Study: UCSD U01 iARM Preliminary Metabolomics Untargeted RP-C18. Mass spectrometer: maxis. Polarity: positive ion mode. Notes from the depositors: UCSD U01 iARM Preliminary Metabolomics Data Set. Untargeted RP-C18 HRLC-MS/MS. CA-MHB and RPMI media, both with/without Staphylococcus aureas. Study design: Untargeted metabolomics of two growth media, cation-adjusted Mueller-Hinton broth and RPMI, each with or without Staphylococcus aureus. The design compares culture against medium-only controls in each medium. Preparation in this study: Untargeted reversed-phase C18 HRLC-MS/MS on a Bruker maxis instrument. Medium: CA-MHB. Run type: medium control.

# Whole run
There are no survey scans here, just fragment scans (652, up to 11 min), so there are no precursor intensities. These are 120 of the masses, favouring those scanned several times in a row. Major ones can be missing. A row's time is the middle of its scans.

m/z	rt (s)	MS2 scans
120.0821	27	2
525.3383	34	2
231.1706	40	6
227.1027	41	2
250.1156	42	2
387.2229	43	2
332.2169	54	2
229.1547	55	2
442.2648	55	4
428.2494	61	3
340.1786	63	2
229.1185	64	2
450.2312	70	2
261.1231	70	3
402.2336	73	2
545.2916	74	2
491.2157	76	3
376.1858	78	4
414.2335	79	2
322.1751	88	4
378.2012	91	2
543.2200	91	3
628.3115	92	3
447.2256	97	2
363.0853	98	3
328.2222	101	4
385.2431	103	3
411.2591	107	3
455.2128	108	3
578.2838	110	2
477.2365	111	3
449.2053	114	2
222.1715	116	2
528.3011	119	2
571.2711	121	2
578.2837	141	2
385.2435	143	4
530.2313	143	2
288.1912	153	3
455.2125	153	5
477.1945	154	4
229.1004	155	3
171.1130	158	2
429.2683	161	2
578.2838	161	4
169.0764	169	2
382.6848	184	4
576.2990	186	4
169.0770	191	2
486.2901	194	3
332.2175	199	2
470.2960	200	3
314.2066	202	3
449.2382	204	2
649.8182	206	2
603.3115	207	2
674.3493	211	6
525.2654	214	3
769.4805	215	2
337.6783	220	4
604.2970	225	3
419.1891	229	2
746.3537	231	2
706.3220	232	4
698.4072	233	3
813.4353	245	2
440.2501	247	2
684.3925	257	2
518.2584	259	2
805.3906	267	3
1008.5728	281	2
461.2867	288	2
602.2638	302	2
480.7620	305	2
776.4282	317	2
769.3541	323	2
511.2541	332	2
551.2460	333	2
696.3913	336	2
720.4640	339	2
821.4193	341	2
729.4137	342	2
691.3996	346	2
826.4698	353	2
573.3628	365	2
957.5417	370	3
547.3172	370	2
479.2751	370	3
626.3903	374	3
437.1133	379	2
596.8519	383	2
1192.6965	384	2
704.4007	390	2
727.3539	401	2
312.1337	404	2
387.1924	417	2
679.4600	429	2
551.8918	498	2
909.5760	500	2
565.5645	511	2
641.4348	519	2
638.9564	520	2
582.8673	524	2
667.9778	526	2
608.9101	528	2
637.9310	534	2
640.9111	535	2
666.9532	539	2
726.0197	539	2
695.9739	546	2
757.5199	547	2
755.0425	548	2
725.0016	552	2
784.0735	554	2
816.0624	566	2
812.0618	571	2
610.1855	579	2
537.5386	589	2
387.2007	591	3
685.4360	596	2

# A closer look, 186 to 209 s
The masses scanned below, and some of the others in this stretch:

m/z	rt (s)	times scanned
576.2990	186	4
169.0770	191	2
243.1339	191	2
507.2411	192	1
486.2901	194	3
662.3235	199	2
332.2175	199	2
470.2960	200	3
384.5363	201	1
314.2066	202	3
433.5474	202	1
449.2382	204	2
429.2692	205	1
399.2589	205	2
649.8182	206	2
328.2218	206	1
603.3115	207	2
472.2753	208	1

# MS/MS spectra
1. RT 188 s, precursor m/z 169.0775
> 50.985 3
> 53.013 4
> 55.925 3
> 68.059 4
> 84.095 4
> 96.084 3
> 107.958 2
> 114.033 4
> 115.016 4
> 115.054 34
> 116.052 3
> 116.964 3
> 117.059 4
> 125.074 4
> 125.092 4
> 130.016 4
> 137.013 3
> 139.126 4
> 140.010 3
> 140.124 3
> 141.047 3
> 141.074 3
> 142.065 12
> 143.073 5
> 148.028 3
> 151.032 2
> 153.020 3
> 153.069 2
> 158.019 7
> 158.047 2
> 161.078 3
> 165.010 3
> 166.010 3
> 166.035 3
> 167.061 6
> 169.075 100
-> Tentative composition C11H9N2+. Estimated probability 0.60.
Candidates for C11H8N2 [M+H]+, with the chance of each: Carboline, c1ccc2c(c1)[nH]c1ncccc12 (0.06) | Norharman, c1ccc2c(c1)[nH]c1cnccc12 (0.06) | something else (0.88)
Annotated peaks: 169.075 precursor | 142.065 C10H8N+ (HCN lost) | 141.047 C9H5N2+ (C2H4 lost) | 115.054 C9H7+ (C2H2N2 lost) | 53.013 C2HN2+

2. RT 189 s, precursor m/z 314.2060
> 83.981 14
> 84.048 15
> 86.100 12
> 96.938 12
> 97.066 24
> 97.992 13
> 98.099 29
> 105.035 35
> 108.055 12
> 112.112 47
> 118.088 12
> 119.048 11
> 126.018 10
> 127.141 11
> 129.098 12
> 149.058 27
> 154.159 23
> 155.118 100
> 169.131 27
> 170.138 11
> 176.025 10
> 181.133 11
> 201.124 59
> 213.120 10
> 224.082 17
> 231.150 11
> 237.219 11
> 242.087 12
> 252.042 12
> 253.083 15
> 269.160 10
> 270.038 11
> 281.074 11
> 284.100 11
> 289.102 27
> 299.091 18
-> Tentative composition C15H28N3O4+. This scan alone may not settle the call. Estimated probability 0.68.
Annotated peaks: 231.150 C14H19N2O+ | 201.124 C9H17N2O3+ | 181.133 C10H17N2O+ | 155.118 C8H15N2O+ | 154.159 C10H20N+ | 126.018 C5H4NO3+ | 118.088 C5H12NO2+ | 112.112 C7H14N+ | 108.055 C5H6N3+ | 105.035 C7H5O+ | 97.066 C6H9O+

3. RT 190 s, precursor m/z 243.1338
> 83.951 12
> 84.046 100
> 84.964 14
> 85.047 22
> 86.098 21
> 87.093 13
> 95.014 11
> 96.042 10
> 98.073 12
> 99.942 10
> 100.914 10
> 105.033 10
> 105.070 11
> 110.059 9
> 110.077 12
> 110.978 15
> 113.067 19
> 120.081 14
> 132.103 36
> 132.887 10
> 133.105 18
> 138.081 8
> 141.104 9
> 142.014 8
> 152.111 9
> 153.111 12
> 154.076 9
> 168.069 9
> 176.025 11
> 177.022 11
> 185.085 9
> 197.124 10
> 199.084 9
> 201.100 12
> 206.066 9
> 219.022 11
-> Tentative composition C11H19N2O4+. Estimated probability 0.77. Likely class: Carboxylic acids and derivatives.
Candidates for C11H18N2O4 [M+H]+, with the chance of each: Pyroglutamylleucine, CC(C)CC(NC(=O)C1CCC(=O)N1)C(=O)O (0.19) | something else (0.81)
Annotated peaks: 142.014 C5H4NO4+ | 141.104 C7H13N2O+ | 132.103 C6H14NO2+ | 120.081 C8H10N+ | 110.059 C6H8NO+ | 105.070 C8H9+ | 105.033 C7H5O+ | 95.014 C5H3O2+ | 87.093 C4H11N2+ | 86.098 C5H12N+ | 84.046 C4H6NO+

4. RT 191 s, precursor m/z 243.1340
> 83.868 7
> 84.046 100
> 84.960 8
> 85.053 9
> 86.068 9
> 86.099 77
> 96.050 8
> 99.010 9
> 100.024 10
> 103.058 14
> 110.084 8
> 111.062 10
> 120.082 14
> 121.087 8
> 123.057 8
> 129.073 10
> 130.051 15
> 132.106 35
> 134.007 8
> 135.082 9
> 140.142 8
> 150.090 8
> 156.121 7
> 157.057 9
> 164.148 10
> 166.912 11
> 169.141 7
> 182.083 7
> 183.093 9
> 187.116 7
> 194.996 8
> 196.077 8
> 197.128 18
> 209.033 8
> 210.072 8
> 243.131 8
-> Tentative composition C11H19N2O4+. Estimated probability 0.63. Likely class: Carboxylic acids and derivatives.
Candidates for C11H18N2O4 [M+H]+, with the chance of each: Pyroglutamylleucine, CC(C)CC(NC(=O)C1CCC(=O)N1)C(=O)O (0.14) | something else (0.86)
Annotated peaks: 197.128 C10H17N2O2+ (CH2O2 lost) | 182.083 C9H12NO3+ (C2H7NO lost) | 150.090 C9H12NO+ (C2H7NO3 lost) | 135.082 C9H11O+ | 130.051 C5H8NO3+ | 123.057 C6H7N2O+ | 121.087 C5H13O3+ | 120.082 C8H10N+ | 86.099 C5H12N+ | 84.046 C4H6NO+

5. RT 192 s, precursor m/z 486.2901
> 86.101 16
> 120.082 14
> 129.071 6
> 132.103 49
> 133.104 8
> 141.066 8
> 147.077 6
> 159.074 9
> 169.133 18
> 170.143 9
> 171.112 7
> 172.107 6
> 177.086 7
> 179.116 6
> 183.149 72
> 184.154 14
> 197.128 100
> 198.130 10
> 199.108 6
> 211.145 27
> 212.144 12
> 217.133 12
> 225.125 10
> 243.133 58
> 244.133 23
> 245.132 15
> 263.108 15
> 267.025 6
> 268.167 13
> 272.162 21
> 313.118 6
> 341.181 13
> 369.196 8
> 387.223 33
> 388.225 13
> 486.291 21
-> Likely formula C22H39N5O7 ([M+H]+, ion C22H40N5O7+). Estimated probability 0.91. Likely class: Polypeptides. This scan alone may not settle the call.
Annotated peaks: 486.291 precursor | 387.223 C17H31N4O6+ (C5H9NO lost) | 341.181 C15H25N4O5+ | 313.118 C12H17N4O6+ | 272.162 C12H22N3O4+ | 268.167 C13H22N3O3+ | 267.025 C10H7N2O7+ | 263.108 C18H15O2+ | 225.125 C11H17N2O3+ | 212.144 C15H18N+ | 211.145 C11H19N2O2+ | 199.108 C9H15N2O3+ | 172.107 C7H14N3O2+ | 169.133 C9H17N2O+ | 147.077 C5H11N2O3+ | 141.066 C6H9N2O2+ | 132.103 C6H14NO2+ | 129.071 C10H9+ | 120.082 C8H10N+

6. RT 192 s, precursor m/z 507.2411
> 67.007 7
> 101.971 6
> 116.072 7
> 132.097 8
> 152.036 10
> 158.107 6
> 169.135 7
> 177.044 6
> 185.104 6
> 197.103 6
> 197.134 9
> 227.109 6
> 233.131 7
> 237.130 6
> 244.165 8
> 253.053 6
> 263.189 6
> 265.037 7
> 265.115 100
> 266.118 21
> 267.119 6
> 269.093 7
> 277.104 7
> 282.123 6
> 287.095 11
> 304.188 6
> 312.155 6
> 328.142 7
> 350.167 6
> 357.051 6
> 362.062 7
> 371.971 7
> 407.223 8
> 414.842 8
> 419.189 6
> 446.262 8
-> Tentative composition C22H36N4NaO8+. Another ion of the same compound would help confirm this. Estimated probability 0.69.
Annotated peaks: 407.223 C21H31N2O6+ | 287.095 C8H16N4NaO6+ | 263.189 C14H23N4O+ | 227.109 C15H15O2+ | 197.134 C15H17+ | 169.135 C9H17N2O+ | 152.036 C7H6NO3+ | 116.072 C5H10NO2+

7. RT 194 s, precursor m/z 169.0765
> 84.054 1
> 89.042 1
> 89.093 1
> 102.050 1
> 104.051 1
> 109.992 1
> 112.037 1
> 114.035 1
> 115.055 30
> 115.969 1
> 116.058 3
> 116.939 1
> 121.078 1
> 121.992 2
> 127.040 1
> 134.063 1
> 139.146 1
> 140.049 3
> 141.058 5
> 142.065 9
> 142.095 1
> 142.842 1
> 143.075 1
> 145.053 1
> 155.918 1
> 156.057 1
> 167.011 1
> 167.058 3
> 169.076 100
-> [M+H]+ of C11H8N2; best candidate, uncertain: Norharman, c1ccc2c(c1)[nH]c1cnccc12. Estimated probability 0.56. Likely class: Indoles and derivatives.
Candidates for C11H8N2 [M+H]+, with the chance of each: Norharman, c1ccc2c(c1)[nH]c1cnccc12 (0.56) | 5-Carboline, c1ccc2c(c1)[nH]c1ccncc12 (0.05) | something else (0.39)
Annotated peaks: 169.076 precursor | 142.065 C10H8N+ (HCN lost) | 140.049 C10H6N+ (CH3N lost) | 115.055 C9H7+ (C2H2N2 lost)

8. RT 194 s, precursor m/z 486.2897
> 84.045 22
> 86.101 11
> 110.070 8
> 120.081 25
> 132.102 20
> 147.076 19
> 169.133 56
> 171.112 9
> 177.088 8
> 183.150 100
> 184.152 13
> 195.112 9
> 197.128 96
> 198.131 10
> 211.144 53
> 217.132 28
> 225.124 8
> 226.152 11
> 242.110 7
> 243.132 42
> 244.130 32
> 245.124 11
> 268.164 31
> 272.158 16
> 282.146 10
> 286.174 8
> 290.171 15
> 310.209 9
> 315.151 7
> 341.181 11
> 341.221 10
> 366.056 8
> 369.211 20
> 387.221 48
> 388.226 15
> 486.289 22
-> Likely formula C22H39N5O7 ([M+H]+, ion C22H40N5O7+). Estimated probability 0.93. Likely class: Polypeptides.
Annotated peaks: 486.289 precursor | 387.221 C17H31N4O6+ (C5H9NO lost) | 369.211 C17H29N4O5+ | 341.181 C15H25N4O5+ | 310.209 C11H28N5O5+ | 290.171 C12H24N3O5+ | 282.146 C13H20N3O4+ | 272.158 C7H22N5O6+ | 245.124 C9H17N4O4+ | 244.130 C10H18N3O4+ | 243.132 C6H19N4O6+ | 242.110 C5H16N5O6+ | 226.152 C6H20N5O4+ | 225.124 C11H17N2O3+ | 211.144 C11H19N2O2+ | 197.128 C10H17N2O2+ | 195.112 C10H15N2O2+ | 183.150 C10H19N2O+ | 177.088 C6H13N2O4+ | 147.076 C5H11N2O3+ | 132.102 C6H14NO2+ | 120.081 C8H10N+ | 110.070 C5H8N3+ | 84.045 C4H6NO+

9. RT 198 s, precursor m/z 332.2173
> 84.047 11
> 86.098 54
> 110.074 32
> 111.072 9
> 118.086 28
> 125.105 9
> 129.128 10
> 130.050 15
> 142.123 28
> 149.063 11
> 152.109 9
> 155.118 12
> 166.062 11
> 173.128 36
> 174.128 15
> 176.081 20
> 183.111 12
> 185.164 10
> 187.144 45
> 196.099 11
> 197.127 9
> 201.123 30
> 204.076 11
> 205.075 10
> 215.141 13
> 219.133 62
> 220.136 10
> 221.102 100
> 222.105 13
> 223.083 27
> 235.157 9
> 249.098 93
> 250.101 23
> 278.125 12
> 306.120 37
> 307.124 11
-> Likely formula C15H29N3O5 ([M+H]+, ion C15H30N3O5+). Estimated probability 0.97.
Annotated peaks: 219.133 C9H19N2O4+ | 215.141 C10H19N2O3+ | 201.123 C9H17N2O3+ | 197.127 C10H17N2O2+ | 187.144 C9H19N2O2+ | 185.164 C10H21N2O+ | 174.128 C12H16N+ | 173.128 C8H17N2O2+ | 166.062 C7H8N3O2+ | 155.118 C8H15N2O+ | 152.109 C9H14NO+ | 142.123 C8H16NO+ | 130.050 C5H8NO3+ | 129.128 C8H17O+ | 118.086 C5H12NO2+ | 86.098 C5H12N+

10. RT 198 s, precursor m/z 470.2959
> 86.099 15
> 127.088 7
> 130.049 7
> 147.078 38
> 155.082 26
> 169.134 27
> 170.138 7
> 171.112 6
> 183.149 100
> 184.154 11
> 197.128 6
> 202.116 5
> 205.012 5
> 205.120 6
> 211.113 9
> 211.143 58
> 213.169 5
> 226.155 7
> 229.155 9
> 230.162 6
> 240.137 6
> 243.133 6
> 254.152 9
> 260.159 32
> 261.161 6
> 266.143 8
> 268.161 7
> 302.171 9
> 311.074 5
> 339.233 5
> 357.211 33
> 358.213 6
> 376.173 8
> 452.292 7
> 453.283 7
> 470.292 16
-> Likely formula C22H39N5O6 ([M+H]+, ion C22H40N5O6+). Estimated probability 0.95. Likely class: Polypeptides.
Annotated peaks: 452.292 C22H38N5O5+ (H2O lost) | 357.211 C16H29N4O5+ | 302.171 C13H24N3O5+ | 268.161 C8H22N5O5+ | 260.159 C11H22N3O4+ | 254.152 C12H20N3O3+ | 230.162 C9H20N5O2+ | 229.155 C11H21N2O3+ | 226.155 C11H20N3O2+ | 211.113 C15H15O+ | 205.120 C8H17N2O4+ | 197.128 C10H17N2O2+ | 183.149 C10H19N2O+ | 169.134 C9H17N2O+ | 155.082 C7H11N2O2+ | 147.078 C5H11N2O3+ | 127.088 C6H11N2O+

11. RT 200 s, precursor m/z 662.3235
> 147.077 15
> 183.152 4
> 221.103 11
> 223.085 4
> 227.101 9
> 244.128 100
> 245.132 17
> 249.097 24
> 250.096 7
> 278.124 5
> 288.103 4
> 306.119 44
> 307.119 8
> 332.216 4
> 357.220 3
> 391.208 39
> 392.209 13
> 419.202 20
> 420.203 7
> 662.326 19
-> Likely formula C29H43N9O9 ([M+H]+, ion C29H44N9O9+). Estimated probability 0.97. Likely class: Polypeptides.
Candidates for C29H43N9O9 [M+H]+, with the chance of each: CC(C)CC(NC(=O)CNC(=O)C(Cc1cnc[nH]1)NC(=O)C1CCC(=O)N1)C(=O)N1CCCC1C(=O)NC(CCC(N)=O)C(=O)O (in silico) (0.12) | CCC(C)C(NC(=O)CNC(=O)C(Cc1cnc[nH]1)NC(=O)C1CCC(=O)N1)C(=O)N1CCCC1C(=O)NC(CCC(N)=O)C(=O)O (in silico) (0.09) | something else (0.79)
Annotated peaks: 662.326 precursor | 147.077 C5H11N2O3+

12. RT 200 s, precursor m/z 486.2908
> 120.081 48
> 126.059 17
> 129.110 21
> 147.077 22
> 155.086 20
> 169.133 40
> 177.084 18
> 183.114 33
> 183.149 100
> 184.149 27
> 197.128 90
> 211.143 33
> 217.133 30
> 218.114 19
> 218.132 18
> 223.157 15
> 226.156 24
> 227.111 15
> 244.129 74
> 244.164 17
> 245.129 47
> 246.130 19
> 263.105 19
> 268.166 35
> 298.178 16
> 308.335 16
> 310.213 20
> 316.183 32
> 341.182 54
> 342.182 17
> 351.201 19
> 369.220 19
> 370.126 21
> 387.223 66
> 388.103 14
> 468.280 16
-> Likely formula C22H39N5O7 ([M+H]+, ion C22H40N5O7+). Estimated probability 0.85. Likely class: Polypeptides. This scan alone may not settle the call.
Annotated peaks: 468.280 C22H38N5O6+ (H2O lost) | 387.223 C17H31N4O6+ (C5H9NO lost) | 341.182 C15H25N4O5+ | 316.183 C9H26N5O7+ | 310.213 C16H28N3O3+ | 268.166 C13H22N3O3+ | 246.130 C18H16N+ | 245.129 C14H17N2O2+ | 244.164 C11H22N3O3+ | 226.156 C11H20N3O2+ | 218.114 C8H16N3O4+ | 197.128 C10H17N2O2+ | 183.149 C10H19N2O+ | 183.114 C9H15N2O2+ | 169.133 C9H17N2O+ | 155.086 C12H11+ | 147.077 C5H11N2O3+ | 120.081 C8H10N+

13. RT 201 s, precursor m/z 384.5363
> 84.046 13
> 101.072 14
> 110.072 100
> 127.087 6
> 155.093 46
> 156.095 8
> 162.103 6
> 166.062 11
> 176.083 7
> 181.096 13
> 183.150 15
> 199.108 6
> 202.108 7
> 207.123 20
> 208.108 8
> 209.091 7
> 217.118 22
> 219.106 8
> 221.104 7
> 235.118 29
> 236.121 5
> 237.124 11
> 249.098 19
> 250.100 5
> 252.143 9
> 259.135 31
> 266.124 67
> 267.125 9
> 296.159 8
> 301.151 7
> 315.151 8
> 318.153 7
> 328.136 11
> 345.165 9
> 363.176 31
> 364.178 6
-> By mass alone: 101.072 C4H9N2O+, 84.046 C4H6NO+. Formula: undetermined. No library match.

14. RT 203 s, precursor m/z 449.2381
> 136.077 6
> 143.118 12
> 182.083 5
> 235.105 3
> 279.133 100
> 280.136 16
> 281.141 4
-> Likely formula C22H32N4O6 ([M+H]+, ion C22H33N4O6+). Estimated probability 0.95. Likely class: Polypeptides.
Candidates for C22H32N4O6 [M+H]+, with the chance of each: CCC(C)C(NC(=O)CN)C(=O)N1CCCC1C(=O)NC(Cc1ccc(O)cc1)C(=O)O (in silico) (0.17) | CC(N)C(=O)NC(C(=O)N1CCCC1C(=O)NC(Cc1ccc(O)cc1)C(=O)O)C(C)C (in silico) (0.03) | CC(C)CC(NC(=O)CN)C(=O)N1CCCC1C(=O)NC(Cc1ccc(O)cc1)C(=O)O (in silico) (0.03) | something else (0.77)
Annotated peaks: 182.083 C9H12NO3+ | 143.118 C7H15N2O+ | 136.077 C8H10NO+

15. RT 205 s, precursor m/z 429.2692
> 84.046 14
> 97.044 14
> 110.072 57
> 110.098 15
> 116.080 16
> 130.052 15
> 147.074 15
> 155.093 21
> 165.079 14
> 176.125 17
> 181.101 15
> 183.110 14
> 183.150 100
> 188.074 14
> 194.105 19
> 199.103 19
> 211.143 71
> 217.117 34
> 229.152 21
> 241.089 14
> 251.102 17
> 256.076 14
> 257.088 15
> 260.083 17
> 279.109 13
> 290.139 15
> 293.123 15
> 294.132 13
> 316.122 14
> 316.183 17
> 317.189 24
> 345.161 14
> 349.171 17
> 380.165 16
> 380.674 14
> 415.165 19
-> Tentative composition C20H37N4O6+. This scan alone may not settle the call. Estimated probability 0.75.
Annotated peaks: 317.189 C18H25N2O3+ | 257.088 C9H13N4O5+ | 251.102 C7H15N4O6+ | 217.117 C9H17N2O4+ | 199.103 C4H15N4O5+ | 194.105 C7H16NO5+ | 183.150 C10H19N2O+ | 183.110 C4H15N4O4+ | 181.101 C14H13+ | 165.079 C7H9N4O+ | 155.093 C6H11N4O+ | 110.098 C7H12N+ | 110.072 C5H8N3+ | 84.046 C4H6NO+

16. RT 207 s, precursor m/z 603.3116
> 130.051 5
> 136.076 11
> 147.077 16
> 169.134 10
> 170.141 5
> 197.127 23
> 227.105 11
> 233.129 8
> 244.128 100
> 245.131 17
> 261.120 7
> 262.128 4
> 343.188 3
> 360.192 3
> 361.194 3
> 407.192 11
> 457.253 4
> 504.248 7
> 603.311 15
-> Likely CC(C)C(N)C(=O)N1CCCC1C(=O)NC(Cc1ccc(O)cc1)C(=O)N1CCCC1C(=O)NC(CCC(N)=O)C(=O)O or a close isomer (C29H42N6O8, [M+H]+). Estimated probability 0.78. Likely class: Polypeptides.
Annotated peaks: 603.311 precursor | 504.248 C24H34N5O7+ (C5H9NO lost) | 261.120 C9H17N4O5+ | 233.129 C13H17N2O2+ | 197.127 C5H17N4O4+ | 170.141 C7H16N5+ | 169.134 C9H17N2O+ | 147.077 C5H11N2O3+ | 136.076 C8H10NO+ | 130.051 C5H8NO3+

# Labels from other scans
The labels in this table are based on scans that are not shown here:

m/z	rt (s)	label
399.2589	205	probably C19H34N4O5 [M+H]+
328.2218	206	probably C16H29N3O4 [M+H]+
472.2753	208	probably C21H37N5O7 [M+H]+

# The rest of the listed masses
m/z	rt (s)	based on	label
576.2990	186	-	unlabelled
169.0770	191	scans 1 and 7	tentatively Norharman, C11H8N2 [M+H]+
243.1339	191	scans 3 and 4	tentatively C11H19N2O4+
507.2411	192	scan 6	tentatively C22H36N4NaO8+
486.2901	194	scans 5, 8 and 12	probably C22H39N5O7 [M+H]+
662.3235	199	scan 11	probably C29H43N9O9 [M+H]+
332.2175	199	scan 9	probably C15H29N3O5 [M+H]+
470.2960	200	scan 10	probably C22H39N5O6 [M+H]+
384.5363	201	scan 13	unlabelled
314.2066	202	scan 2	tentatively C15H28N3O4+
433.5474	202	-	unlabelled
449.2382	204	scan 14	probably C22H32N4O6 [M+H]+
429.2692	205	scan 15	tentatively C20H37N4O6+
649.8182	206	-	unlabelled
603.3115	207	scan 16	likely CC(C)C(N)C(=O)N1CCCC1C(=O)NC(Cc1ccc(O)cc1)C(=O)N1CCCC1C(=O)NC(CCC(N)=O)C(=O)O or an isomer, C29H42N6O8 [M+H]+